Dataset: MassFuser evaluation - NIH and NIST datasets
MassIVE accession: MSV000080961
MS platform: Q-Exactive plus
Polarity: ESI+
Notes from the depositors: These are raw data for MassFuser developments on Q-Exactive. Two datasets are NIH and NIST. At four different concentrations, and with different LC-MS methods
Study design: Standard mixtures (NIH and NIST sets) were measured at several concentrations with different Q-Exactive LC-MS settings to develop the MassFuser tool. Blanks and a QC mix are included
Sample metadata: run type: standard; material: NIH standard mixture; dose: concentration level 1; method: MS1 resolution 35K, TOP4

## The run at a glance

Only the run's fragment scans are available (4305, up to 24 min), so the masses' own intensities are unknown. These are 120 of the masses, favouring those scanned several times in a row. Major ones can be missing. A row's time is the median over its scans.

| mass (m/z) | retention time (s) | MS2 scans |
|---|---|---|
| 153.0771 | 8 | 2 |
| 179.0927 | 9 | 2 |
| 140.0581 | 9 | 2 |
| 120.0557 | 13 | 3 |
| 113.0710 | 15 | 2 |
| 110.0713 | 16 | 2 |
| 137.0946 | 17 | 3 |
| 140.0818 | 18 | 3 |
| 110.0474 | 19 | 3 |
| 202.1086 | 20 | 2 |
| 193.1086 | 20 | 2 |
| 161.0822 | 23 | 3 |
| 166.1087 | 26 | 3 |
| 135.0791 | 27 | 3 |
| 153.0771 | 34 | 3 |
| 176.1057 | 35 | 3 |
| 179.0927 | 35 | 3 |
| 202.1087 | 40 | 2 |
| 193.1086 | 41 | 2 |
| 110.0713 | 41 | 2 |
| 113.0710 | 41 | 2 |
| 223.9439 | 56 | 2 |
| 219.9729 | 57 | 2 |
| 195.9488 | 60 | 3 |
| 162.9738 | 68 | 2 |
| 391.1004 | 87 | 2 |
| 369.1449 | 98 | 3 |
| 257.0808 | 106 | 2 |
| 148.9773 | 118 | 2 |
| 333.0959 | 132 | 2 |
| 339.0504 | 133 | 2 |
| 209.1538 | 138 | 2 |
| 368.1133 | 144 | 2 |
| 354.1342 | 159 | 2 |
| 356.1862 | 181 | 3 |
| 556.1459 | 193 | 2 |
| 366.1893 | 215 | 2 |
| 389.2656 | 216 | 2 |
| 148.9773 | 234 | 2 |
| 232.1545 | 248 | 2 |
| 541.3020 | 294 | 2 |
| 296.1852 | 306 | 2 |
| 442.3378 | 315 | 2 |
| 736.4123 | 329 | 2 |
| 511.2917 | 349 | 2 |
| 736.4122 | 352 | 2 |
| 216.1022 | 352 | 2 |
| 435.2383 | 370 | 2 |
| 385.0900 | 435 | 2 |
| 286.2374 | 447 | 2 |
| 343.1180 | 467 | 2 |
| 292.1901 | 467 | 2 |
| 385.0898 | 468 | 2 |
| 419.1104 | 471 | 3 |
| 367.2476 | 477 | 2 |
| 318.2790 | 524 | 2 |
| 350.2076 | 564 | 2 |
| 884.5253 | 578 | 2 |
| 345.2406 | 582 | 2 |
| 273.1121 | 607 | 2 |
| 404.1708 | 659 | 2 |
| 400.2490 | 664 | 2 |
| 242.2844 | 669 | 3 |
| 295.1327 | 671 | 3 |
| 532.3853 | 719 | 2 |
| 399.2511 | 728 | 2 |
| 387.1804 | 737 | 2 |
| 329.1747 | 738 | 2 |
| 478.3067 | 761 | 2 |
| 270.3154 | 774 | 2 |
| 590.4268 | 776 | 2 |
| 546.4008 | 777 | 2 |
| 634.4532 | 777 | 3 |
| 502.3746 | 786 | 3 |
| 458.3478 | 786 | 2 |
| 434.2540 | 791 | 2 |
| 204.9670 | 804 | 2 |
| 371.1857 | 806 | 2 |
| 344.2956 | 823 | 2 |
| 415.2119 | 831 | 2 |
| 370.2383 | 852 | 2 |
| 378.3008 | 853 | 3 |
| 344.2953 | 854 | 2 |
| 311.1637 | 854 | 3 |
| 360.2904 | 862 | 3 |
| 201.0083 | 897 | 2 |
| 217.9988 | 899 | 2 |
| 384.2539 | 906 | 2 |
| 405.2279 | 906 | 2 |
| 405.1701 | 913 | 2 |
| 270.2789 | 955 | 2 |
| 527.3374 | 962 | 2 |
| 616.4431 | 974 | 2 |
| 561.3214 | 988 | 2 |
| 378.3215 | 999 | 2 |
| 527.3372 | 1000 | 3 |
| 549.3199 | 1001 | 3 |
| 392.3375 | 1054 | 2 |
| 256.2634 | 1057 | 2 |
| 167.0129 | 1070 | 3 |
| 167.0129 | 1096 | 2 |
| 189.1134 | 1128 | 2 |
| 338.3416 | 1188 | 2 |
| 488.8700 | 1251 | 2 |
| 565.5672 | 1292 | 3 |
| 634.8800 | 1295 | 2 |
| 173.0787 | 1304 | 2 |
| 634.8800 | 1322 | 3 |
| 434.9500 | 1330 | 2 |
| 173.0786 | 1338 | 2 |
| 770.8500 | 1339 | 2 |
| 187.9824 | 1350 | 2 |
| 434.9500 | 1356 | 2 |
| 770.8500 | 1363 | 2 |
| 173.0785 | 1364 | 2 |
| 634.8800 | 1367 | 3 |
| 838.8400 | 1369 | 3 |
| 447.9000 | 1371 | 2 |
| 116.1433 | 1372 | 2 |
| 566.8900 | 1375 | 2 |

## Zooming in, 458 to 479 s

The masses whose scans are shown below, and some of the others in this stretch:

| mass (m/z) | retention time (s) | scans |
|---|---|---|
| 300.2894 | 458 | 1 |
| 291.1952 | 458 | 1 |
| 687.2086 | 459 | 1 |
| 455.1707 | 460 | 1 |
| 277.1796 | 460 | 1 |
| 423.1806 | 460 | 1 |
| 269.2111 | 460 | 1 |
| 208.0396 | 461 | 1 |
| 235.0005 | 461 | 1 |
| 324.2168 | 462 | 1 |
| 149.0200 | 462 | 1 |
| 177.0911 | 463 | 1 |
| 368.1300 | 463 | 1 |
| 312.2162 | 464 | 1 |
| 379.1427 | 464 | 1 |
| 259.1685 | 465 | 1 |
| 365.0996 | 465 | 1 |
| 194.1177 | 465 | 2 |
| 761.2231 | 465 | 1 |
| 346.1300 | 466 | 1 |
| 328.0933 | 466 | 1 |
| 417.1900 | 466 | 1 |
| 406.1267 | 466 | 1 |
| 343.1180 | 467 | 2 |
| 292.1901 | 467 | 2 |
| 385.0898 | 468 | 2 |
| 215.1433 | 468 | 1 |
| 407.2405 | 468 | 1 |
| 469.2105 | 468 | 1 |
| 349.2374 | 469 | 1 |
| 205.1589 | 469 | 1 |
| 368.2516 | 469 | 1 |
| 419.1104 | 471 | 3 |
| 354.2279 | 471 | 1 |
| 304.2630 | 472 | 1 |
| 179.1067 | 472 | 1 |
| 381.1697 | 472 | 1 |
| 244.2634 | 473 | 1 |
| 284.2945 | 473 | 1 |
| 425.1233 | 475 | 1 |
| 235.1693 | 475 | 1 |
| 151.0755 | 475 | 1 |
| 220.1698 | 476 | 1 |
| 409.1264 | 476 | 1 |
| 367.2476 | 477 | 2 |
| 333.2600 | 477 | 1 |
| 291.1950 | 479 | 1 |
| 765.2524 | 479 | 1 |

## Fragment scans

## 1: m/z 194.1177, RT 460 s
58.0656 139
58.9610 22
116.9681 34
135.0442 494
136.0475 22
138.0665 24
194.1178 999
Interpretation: [M]+ of C11H16NO2; best candidate, uncertain: (4-carboxyphenyl)methyl-trimethylazanium, C[N+](C)(C)Cc1ccc(C(=O)O)cc1. Confidence 0.56.
Candidates for C11H16NO2 [M]+, with the chance of each: (4-carboxyphenyl)methyl-trimethylazanium, C[N+](C)(C)Cc1ccc(C(=O)O)cc1 (0.56) | (3-carboxyphenyl)methyl-trimethylazanium, C[N+](C)(C)Cc1cccc(C(=O)O)c1 (0.06) | other (0.38)
Peak formulas, by exact mass: m/z 194.1178 precursor | m/z 135.0442 C8H7O2+ (loss of C3H9N) | m/z 58.0656 C3H8N+

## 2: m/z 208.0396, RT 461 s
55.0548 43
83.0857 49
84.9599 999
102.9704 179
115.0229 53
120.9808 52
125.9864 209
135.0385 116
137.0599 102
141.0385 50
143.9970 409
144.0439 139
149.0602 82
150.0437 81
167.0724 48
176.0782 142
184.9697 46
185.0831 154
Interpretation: Likely inorganic or metal-containing ion. Confidence 0.80.

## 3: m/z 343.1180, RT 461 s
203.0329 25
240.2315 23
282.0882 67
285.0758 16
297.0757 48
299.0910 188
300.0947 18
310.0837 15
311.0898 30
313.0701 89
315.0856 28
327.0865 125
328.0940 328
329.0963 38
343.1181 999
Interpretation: C19H19O6+; most likely C19H18O6 as [M+H]+. No structure assigned. Confidence 0.96.
Candidates for C19H18O6 [M+H]+, with the chance of each: zapotin, COc1cccc(OC)c1-c1cc(=O)c2c(OC)c(OC)ccc2o1 (0.11) | other (0.89)
Peak formulas, by exact mass: m/z 343.1181 precursor | m/z 328.0940 C18H16O6+• | m/z 327.0865 C18H15O6+ (loss of CH4) | m/z 315.0856 C17H15O6+ (loss of C2H4) | m/z 313.0701 C17H13O6+ (loss of C2H6) | m/z 299.0910 C17H15O5+ (loss of C2H4O) | m/z 297.0757 C17H13O5+ (loss of C2H6O) | m/z 285.0758 C16H13O5+ (loss of C3H6O) | m/z 282.0882 C17H14O4+•

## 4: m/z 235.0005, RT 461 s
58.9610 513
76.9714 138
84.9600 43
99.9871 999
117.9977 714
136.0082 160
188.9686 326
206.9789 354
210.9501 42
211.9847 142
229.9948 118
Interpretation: Likely inorganic or metal-containing ion. Confidence 0.80.

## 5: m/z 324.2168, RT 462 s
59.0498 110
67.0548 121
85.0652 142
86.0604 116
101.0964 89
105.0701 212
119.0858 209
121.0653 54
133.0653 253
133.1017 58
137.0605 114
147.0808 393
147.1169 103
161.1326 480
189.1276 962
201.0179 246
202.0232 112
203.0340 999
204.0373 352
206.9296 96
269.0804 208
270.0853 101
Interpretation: Ion formula probably C18H30NO4+. Confidence 0.81.
Peak formulas, by exact mass: m/z 189.1276 C13H17O+ | m/z 161.1326 C12H17+ | m/z 147.1169 C11H15+ | m/z 147.0808 C10H11O+ | m/z 137.0605 C8H9O2+ | m/z 133.1017 C10H13+ | m/z 133.0653 C9H9O+ | m/z 121.0653 C8H9O+ | m/z 119.0858 C9H11+ | m/z 105.0701 C8H9+ | m/z 101.0964 C6H13O+ | m/z 86.0604 C4H8NO+ | m/z 85.0652 C5H9O+ | m/z 67.0548 C5H7+ | m/z 59.0498 C3H7O+

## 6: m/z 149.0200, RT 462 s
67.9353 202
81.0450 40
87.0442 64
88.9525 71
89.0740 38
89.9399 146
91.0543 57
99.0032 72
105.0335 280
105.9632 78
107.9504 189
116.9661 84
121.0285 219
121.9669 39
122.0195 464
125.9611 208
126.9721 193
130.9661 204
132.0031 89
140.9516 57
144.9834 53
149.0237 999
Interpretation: Likely inorganic or metal-containing ion. Confidence 0.80.

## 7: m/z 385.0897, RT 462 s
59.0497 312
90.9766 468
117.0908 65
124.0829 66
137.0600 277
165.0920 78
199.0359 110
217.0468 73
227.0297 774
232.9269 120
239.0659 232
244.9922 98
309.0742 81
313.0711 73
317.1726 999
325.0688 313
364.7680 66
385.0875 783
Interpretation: Precursor loses C2H4O2 to 325.0688. By mass alone: 137.0600 C8H9O2+, 117.0908 C6H13O2+, 59.0497 C3H7O+.

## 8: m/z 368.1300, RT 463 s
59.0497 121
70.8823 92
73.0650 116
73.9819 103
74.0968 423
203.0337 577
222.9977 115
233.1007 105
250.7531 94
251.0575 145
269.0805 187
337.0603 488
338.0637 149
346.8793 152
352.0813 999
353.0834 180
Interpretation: By mass alone: 74.0968 C4H12N+, 73.0650 C4H9O+, 59.0497 C3H7O+.

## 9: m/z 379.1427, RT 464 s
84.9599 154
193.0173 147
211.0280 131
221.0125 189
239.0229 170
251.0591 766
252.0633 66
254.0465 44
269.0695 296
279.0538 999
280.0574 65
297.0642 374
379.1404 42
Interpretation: Likely metal adduct ion. Confidence 0.69.

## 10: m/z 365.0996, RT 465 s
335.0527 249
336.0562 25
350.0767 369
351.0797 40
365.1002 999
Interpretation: Elutes with scan 3, and the two masses fit one molecule, C19H18O6, as [M+H]+ there and [M+Na]+ here. Tentatively 6-Demethoxytangeretin, COc1ccc(-c2cc(=O)c3c(OC)cc(OC)c(OC)c3o2)cc1 or a related isomer (C19H18O6, [M+Na]+). Confidence 0.62.
Peak formulas, by exact mass: m/z 365.1002 precursor | m/z 350.0767 C18H15NaO6+• | m/z 335.0527 C17H12NaO6+ (loss of C2H6)

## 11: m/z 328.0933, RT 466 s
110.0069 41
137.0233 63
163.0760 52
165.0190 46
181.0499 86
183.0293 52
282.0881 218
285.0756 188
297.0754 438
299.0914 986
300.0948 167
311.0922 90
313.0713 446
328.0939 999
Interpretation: Likely metal adduct ion. Confidence 0.58.

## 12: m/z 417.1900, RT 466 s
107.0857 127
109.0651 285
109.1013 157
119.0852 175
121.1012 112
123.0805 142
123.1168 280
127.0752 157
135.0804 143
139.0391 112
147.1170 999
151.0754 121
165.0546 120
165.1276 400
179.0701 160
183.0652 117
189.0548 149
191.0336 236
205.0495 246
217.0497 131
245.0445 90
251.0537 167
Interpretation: By mass alone: 165.1276 C11H17O+, 147.1170 C11H15+, 139.0391 C7H7O3+, 135.0804 C9H11O+, 127.0752 C7H11O2+, 123.1168 C9H15+, 123.0805 C8H11O+, 121.1012 C9H13+, 119.0852 C9H11+, 109.1013 C8H13+, 109.0651 C7H9O+, 107.0857 C8H11+. Ranked ion formulas (unconfirmed): C23H29O7+ 0.25.

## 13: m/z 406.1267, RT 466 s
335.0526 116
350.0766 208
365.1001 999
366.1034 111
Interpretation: Composition C21H21NNaO6+; not identified further. Another ion of the same compound would help confirm this. Confidence 0.93.
Peak formulas, by exact mass: m/z 365.1001 C19H18NaO6+ (loss of C2H3N) | m/z 350.0766 C18H15NaO6+• | m/z 335.0526 C17H12NaO6+ (loss of C4H9N)

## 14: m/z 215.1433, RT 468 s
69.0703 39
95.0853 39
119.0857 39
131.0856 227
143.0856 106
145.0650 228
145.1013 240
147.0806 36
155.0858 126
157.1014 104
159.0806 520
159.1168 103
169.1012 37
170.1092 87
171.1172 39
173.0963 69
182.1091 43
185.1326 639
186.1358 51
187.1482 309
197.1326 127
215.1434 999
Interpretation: Composition C15H19O+; not identified further. Confidence 1.00.
Peak formulas, by exact mass: m/z 215.1434 precursor | m/z 197.1326 C15H17+ (loss of H2O) | m/z 187.1482 C14H19+ (loss of CO) | m/z 185.1326 C14H17+ (loss of CH2O) | m/z 173.0963 C12H13O+ (loss of C3H6) | m/z 171.1172 C13H15+ (loss of C2H4O) | m/z 170.1092 C13H14+• | m/z 169.1012 C13H13+ (loss of C2H6O) | m/z 159.1168 C12H15+ (loss of C3H4O) | m/z 159.0806 C11H11O+ (loss of C4H8) | m/z 157.1014 C12H13+ (loss of C3H6O) | m/z 155.0858 C12H11+ (loss of C3H8O) | m/z 147.0806 C10H11O+ (loss of C5H8) | m/z 145.1013 C11H13+ (loss of C4H6O) | m/z 145.0650 C10H9O+ (loss of C5H10) | m/z 143.0856 C11H11+ (loss of C4H8O) | m/z 131.0856 C10H11+ (loss of C5H8O) | m/z 119.0857 C9H11+ (loss of C6H8O) | m/z 95.0853 C7H11+ | m/z 69.0703 C5H9+

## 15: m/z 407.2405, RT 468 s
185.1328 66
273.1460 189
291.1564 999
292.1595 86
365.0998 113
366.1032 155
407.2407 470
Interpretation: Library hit: [4,5-dihydroxy-3,4-bis(hydroxymethyl)-4a,8,8-trimethyl-5,6,7,8a-tetrahydro-1H-naphthalen-1-yl] hexanoate; C21H36O6; [M+Na]+; CCCCCC(=O)OC1C=C(CO)C(O)(CO)C2(C)C(O)CCC(C)(C)C12.
Peak formulas, by exact mass: m/z 407.2407 precursor | m/z 291.1564 C15H24NaO4+ | m/z 273.1460 C15H22NaO3+ | m/z 185.1328 C14H17+

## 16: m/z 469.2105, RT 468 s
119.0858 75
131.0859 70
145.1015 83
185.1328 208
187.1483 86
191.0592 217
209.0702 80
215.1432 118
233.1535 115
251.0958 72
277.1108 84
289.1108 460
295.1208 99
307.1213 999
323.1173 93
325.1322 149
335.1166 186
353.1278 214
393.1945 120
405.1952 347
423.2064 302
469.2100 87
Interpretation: Precursor loses CH2O2 to 423.2064, CH2O2 + H2O to 405.1952. By mass alone: 145.1015 C11H13+, 131.0859 C10H11+, 119.0858 C9H11+.

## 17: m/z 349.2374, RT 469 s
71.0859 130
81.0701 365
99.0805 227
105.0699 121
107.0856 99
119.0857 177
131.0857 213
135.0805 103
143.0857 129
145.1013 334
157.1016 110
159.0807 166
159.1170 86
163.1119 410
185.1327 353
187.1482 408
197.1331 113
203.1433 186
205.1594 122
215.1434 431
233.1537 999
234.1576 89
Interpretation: Composition C21H33O4+; not identified further. Confidence 0.99.
Peak formulas, by exact mass: m/z 233.1537 C15H21O2+ | m/z 215.1434 C15H19O+ | m/z 205.1594 C14H21O+ | m/z 203.1433 C14H19O+ | m/z 187.1482 C14H19+ | m/z 185.1327 C14H17+ | m/z 163.1119 C11H15O+ | m/z 159.1170 C12H15+ | m/z 159.0807 C11H11O+ | m/z 157.1016 C12H13+ | m/z 145.1013 C11H13+ | m/z 143.0857 C11H11+ | m/z 135.0805 C9H11O+ | m/z 131.0857 C10H11+ | m/z 119.0857 C9H11+ | m/z 107.0856 C8H11+ | m/z 105.0699 C8H9+ | m/z 99.0805 C6H11O+ | m/z 81.0701 C6H9+ | m/z 71.0859 C5H11+

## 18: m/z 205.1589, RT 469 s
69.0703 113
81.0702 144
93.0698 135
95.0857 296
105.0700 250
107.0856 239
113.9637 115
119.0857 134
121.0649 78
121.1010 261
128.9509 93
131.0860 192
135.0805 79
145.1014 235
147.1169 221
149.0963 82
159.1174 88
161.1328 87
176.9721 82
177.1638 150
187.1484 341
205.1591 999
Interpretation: Composition C14H21O+; not identified further. Confidence 1.00.
Peak formulas, by exact mass: m/z 205.1591 precursor | m/z 187.1484 C14H19+ (loss of H2O) | m/z 177.1638 C13H21+ (loss of CO) | m/z 161.1328 C12H17+ (loss of C2H4O) | m/z 159.1174 C12H15+ (loss of C2H6O) | m/z 149.0963 C10H13O+ (loss of C4H8) | m/z 147.1169 C11H15+ (loss of C3H6O) | m/z 145.1014 C11H13+ (loss of C3H8O) | m/z 135.0805 C9H11O+ (loss of C5H10) | m/z 131.0860 C10H11+ (loss of C4H10O) | m/z 121.1010 C9H13+ (loss of C5H8O) | m/z 121.0649 C8H9O+ (loss of C6H12) | m/z 119.0857 C9H11+ (loss of C5H10O) | m/z 107.0856 C8H11+ (loss of C6H10O) | m/z 105.0700 C8H9+ | m/z 95.0857 C7H11+ | m/z 93.0698 C7H9+ | m/z 81.0702 C6H9+ | m/z 69.0703 C5H9+

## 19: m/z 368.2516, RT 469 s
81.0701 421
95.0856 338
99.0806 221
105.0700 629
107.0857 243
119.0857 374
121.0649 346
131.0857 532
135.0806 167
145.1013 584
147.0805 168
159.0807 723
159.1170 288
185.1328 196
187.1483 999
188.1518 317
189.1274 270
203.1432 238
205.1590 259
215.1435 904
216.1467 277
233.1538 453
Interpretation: C21H35O5+; most likely C21H34O5 as [M+H]+. No structure assigned. The selected precursor is its M+1 isotope peak. Confidence 0.86.

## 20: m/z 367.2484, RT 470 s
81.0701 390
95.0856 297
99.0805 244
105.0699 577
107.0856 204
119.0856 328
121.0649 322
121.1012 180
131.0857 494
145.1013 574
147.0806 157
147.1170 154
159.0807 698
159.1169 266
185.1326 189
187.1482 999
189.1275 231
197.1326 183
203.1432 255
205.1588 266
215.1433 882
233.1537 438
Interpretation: C21H35O5+; most likely C21H34O5 as [M+H]+. No structure assigned. Confidence 0.97. Likely class: Fatty Acyls.
Candidates, with the chance of each: Nanangenine F, CCCCCC(=O)OC1C=C(C)C(O)(C=O)C2(C)C(O)CCC(C)(C)C12 as [M+H]+ (0.21) | CCCCCC(=O)OC1C=C(CO)C(O)(CO)C2(C)C(O)CCC(C)(C)C12 as [M+H-H2O]+ (0.15) | CCCCCC(=O)OCC1(CO)CC(=CC=C(C(C)C)C(C)C)C(=O)O1 as [M+H]+ (0.04) | CCCCCC(=O)OC1C=C(CO)C(O)(C=O)C2(C)CCCC(C)(C)C12 as [M+H]+ (in silico) (0.04) | other (0.56)
Peak formulas, by exact mass: m/z 233.1537 C15H21O2+ | m/z 205.1588 C14H21O+ | m/z 203.1432 C14H19O+ | m/z 197.1326 C15H17+ | m/z 189.1275 C13H17O+ | m/z 187.1482 C14H19+ | m/z 185.1326 C14H17+ | m/z 159.1169 C12H15+ | m/z 159.0807 C11H11O+ | m/z 147.1170 C11H15+ | m/z 147.0806 C10H11O+ | m/z 145.1013 C11H13+ | m/z 131.0857 C10H11+ | m/z 121.1012 C9H13+ | m/z 121.0649 C8H9O+ | m/z 119.0856 C9H11+ | m/z 107.0856 C8H11+ | m/z 105.0699 C8H9+ | m/z 99.0805 C6H11O+ | m/z 95.0856 C7H11+ | m/z 81.0701 C6H9+

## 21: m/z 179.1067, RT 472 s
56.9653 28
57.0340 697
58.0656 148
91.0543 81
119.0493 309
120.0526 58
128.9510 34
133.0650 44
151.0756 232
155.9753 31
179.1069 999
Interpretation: Composition C11H15O2+; not identified further. Confidence 0.99.
Peak formulas, by exact mass: m/z 179.1069 precursor | m/z 151.0756 C9H11O2+ (loss of C2H4) | m/z 133.0650 C9H9O+ (loss of C2H6O) | m/z 119.0493 C8H7O+ (loss of C3H8O) | m/z 91.0543 C7H7+ (loss of C4H8O2) | m/z 57.0340 C3H5O+

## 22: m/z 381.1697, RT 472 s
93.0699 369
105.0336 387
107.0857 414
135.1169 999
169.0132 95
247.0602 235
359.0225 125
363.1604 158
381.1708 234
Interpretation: Composition C23H25O5+; not identified further. Confidence 0.97. Likely class: Benzene and substituted derivatives.
Peak formulas, by exact mass: m/z 381.1708 precursor | m/z 363.1604 C23H23O4+ (loss of H2O) | m/z 247.0602 C13H11O5+ | m/z 169.0132 C7H5O5+ | m/z 135.1169 C10H15+ | m/z 107.0857 C8H11+ | m/z 105.0336 C7H5O+ | m/z 93.0699 C7H9+

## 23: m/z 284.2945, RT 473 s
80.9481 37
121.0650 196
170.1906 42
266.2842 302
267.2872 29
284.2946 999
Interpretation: C18H38NO+; most likely C18H37NO as [M+H]+. No structure assigned. Confidence 0.96.
Candidates for C18H37NO [M+H]+, with the chance of each: CCCCCCCCCCCCC1CC(O)CC(C)N1 (in silico) (0.06) | 6-dodecyl-2-methylpiperidin-3-ol, CCCCCCCCCCCCC1CCC(O)C(C)N1 (0.05) | other (0.89)
Peak formulas, by exact mass: m/z 284.2946 precursor | m/z 266.2842 C18H36N+ (loss of H2O) | m/z 170.1906 C11H24N+

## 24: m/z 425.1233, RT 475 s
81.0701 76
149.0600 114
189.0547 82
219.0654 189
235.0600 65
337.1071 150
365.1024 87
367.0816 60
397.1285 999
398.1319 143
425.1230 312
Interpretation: Villol, C23H22O9, [M+H-H2O]+, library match (level 2). SMILES C=C(C)C1Cc2c(cc(O)c3c2OC2C(O)Oc4cc(OC)c(OC)cc4C2(O)C3=O)O1.
Peak formulas, by exact mass: m/z 425.1230 precursor | m/z 397.1285 C22H21O7+ (loss of CO) | m/z 367.0816 C20H15O7+ (loss of C3H6O) | m/z 365.1024 C21H17O6+ (loss of C2H4O2) | m/z 337.1071 C20H17O5+ (loss of C3H4O3) | m/z 235.0600 C12H11O5+ | m/z 219.0654 C12H11O4+ | m/z 189.0547 C11H9O3+ | m/z 149.0600 C9H9O2+ | m/z 81.0701 C6H9+

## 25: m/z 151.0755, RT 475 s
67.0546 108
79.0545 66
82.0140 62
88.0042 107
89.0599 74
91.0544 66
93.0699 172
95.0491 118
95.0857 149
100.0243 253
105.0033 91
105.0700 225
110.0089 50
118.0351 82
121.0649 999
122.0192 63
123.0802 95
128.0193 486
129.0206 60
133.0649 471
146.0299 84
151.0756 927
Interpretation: Composition C9H11O2+; not identified further. Confidence 1.00.
Peak formulas, by exact mass: m/z 151.0756 precursor | m/z 133.0649 C9H9O+ (loss of H2O) | m/z 123.0802 C8H11O+ (loss of CO) | m/z 121.0649 C8H9O+ (loss of CH2O) | m/z 105.0700 C8H9+ (loss of CH2O2) | m/z 95.0857 C7H11+ (loss of C2O2) | m/z 95.0491 C6H7O+ (loss of C3H4O) | m/z 93.0699 C7H9+ (loss of C2H2O2) | m/z 91.0544 C7H7+ (loss of C2H4O2) | m/z 79.0545 C6H7+ (loss of C3H4O2) | m/z 67.0546 C5H7+ (loss of C4H4O2)

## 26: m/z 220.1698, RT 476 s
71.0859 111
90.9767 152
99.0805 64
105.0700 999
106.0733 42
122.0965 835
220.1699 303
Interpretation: C14H22NO+; most likely C14H21NO as [M+H]+. No structure assigned. Confidence 0.99.
Candidates for C14H21NO [M+H]+, with the chance of each: 3-methyl-N-(2-phenylethyl)pentanamide, CCC(C)CC(=O)NCCc1ccccc1 (0.13) | Phenylethylamide 219.2, CCCCCC(=O)NCCc1ccccc1 (0.09) | other (0.78)
Peak formulas, by exact mass: m/z 220.1699 precursor | m/z 122.0965 C8H12N+ (loss of C6H10O) | m/z 105.0700 C8H9+ | m/z 99.0805 C6H11O+ | m/z 71.0859 C5H11+

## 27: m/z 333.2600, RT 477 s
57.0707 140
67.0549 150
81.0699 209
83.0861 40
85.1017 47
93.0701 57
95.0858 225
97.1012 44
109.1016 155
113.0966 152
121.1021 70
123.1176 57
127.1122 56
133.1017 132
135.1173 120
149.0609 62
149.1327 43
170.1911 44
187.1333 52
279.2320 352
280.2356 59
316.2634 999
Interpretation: By mass alone: 135.1173 C10H15+, 133.1017 C10H13+, 127.1122 C8H15O+, 113.0966 C7H13O+, 109.1016 C8H13+, 95.0858 C7H11+, 93.0701 C7H9+, 81.0699 C6H9+, 67.0549 C5H7+.

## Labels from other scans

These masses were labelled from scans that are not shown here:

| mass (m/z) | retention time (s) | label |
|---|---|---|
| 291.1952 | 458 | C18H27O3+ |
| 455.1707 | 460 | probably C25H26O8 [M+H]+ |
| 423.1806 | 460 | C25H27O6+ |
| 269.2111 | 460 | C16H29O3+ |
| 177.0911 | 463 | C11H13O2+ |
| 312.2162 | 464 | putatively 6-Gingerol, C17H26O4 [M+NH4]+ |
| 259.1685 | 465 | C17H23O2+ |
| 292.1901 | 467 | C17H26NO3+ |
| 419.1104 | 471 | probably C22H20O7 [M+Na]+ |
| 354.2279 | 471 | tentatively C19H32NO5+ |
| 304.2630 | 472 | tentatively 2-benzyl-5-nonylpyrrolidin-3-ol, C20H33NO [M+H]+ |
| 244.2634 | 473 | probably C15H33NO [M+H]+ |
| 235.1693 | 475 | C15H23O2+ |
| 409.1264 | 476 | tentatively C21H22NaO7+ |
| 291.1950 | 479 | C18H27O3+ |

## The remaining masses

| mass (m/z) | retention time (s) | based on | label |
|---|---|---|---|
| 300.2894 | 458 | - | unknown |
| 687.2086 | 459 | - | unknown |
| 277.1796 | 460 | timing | probably [M+H-H2O]+ of the molecule that gives 312.2162 (putatively 6-Gingerol) |
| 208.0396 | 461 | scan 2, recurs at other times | probably an inorganic or metal-containing ion (perhaps background, or a peak's tail) |
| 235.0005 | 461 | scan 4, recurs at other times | probably an inorganic or metal-containing ion (perhaps background, or a peak's tail) |
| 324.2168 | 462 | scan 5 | tentatively C18H30NO4+ |
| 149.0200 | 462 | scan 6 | probably an inorganic or metal-containing ion |
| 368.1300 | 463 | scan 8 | unknown |
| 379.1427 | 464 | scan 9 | probably a metal adduct ion |
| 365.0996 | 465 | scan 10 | tentatively 6-Demethoxytangeretin or an isomer, C19H18O6 [M+Na]+ |
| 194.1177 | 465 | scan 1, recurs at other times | tentatively (4-carboxyphenyl)methyl-trimethylazanium, C11H16NO2 [M]+, usually a lab contaminant (perhaps background, or a peak's tail) |
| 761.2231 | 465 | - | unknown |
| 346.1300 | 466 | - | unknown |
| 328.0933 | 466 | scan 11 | probably a metal adduct ion |
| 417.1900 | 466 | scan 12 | unknown |
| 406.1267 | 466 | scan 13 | probably C21H21NNaO6+ |
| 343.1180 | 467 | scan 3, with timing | probably [M+H]+ of the molecule that gives 365.0996 (tentatively 6-Demethoxytangeretin or an isomer) |
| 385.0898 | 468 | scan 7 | unknown |
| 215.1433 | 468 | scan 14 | C15H19O+ |
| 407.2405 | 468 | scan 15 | putatively [4,5-dihydroxy-3,4-bis(hydroxymethyl)-4a,8,8-trimethyl-5,6,7,8a-tetrahydro-1H-naphthalen-1-yl] hexanoate, C21H36O6 [M+Na]+ |
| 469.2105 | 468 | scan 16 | unknown |
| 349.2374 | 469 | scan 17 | C21H33O4+ |
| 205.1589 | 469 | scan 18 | C14H21O+ |
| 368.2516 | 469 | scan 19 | perhaps an isotope peak of C21H35O5+ |
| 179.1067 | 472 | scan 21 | C11H15O2+ |
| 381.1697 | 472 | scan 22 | C23H25O5+ |
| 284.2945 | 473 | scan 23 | probably C18H37NO [M+H]+ |
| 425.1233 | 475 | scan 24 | putatively Villol, C23H22O9 [M+H-H2O]+ |
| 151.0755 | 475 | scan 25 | C9H11O2+ |
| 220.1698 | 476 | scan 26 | probably C14H21NO [M+H]+ |
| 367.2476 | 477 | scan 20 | probably C21H34O5 [M+H]+ |
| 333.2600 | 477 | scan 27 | unknown |
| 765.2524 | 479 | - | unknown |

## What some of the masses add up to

- At 464 s, 2 masses probably come from one molecule, putatively 6-Gingerol (C17H26O4): 312.2162 [M+NH4]+ and 277.1796 [M+H-H2O]+.
- At 465 s, 2 masses probably come from one molecule, tentatively 6-Demethoxytangeretin or an isomer (C19H18O6): 365.0996 [M+Na]+ and 343.1180 [M+H]+.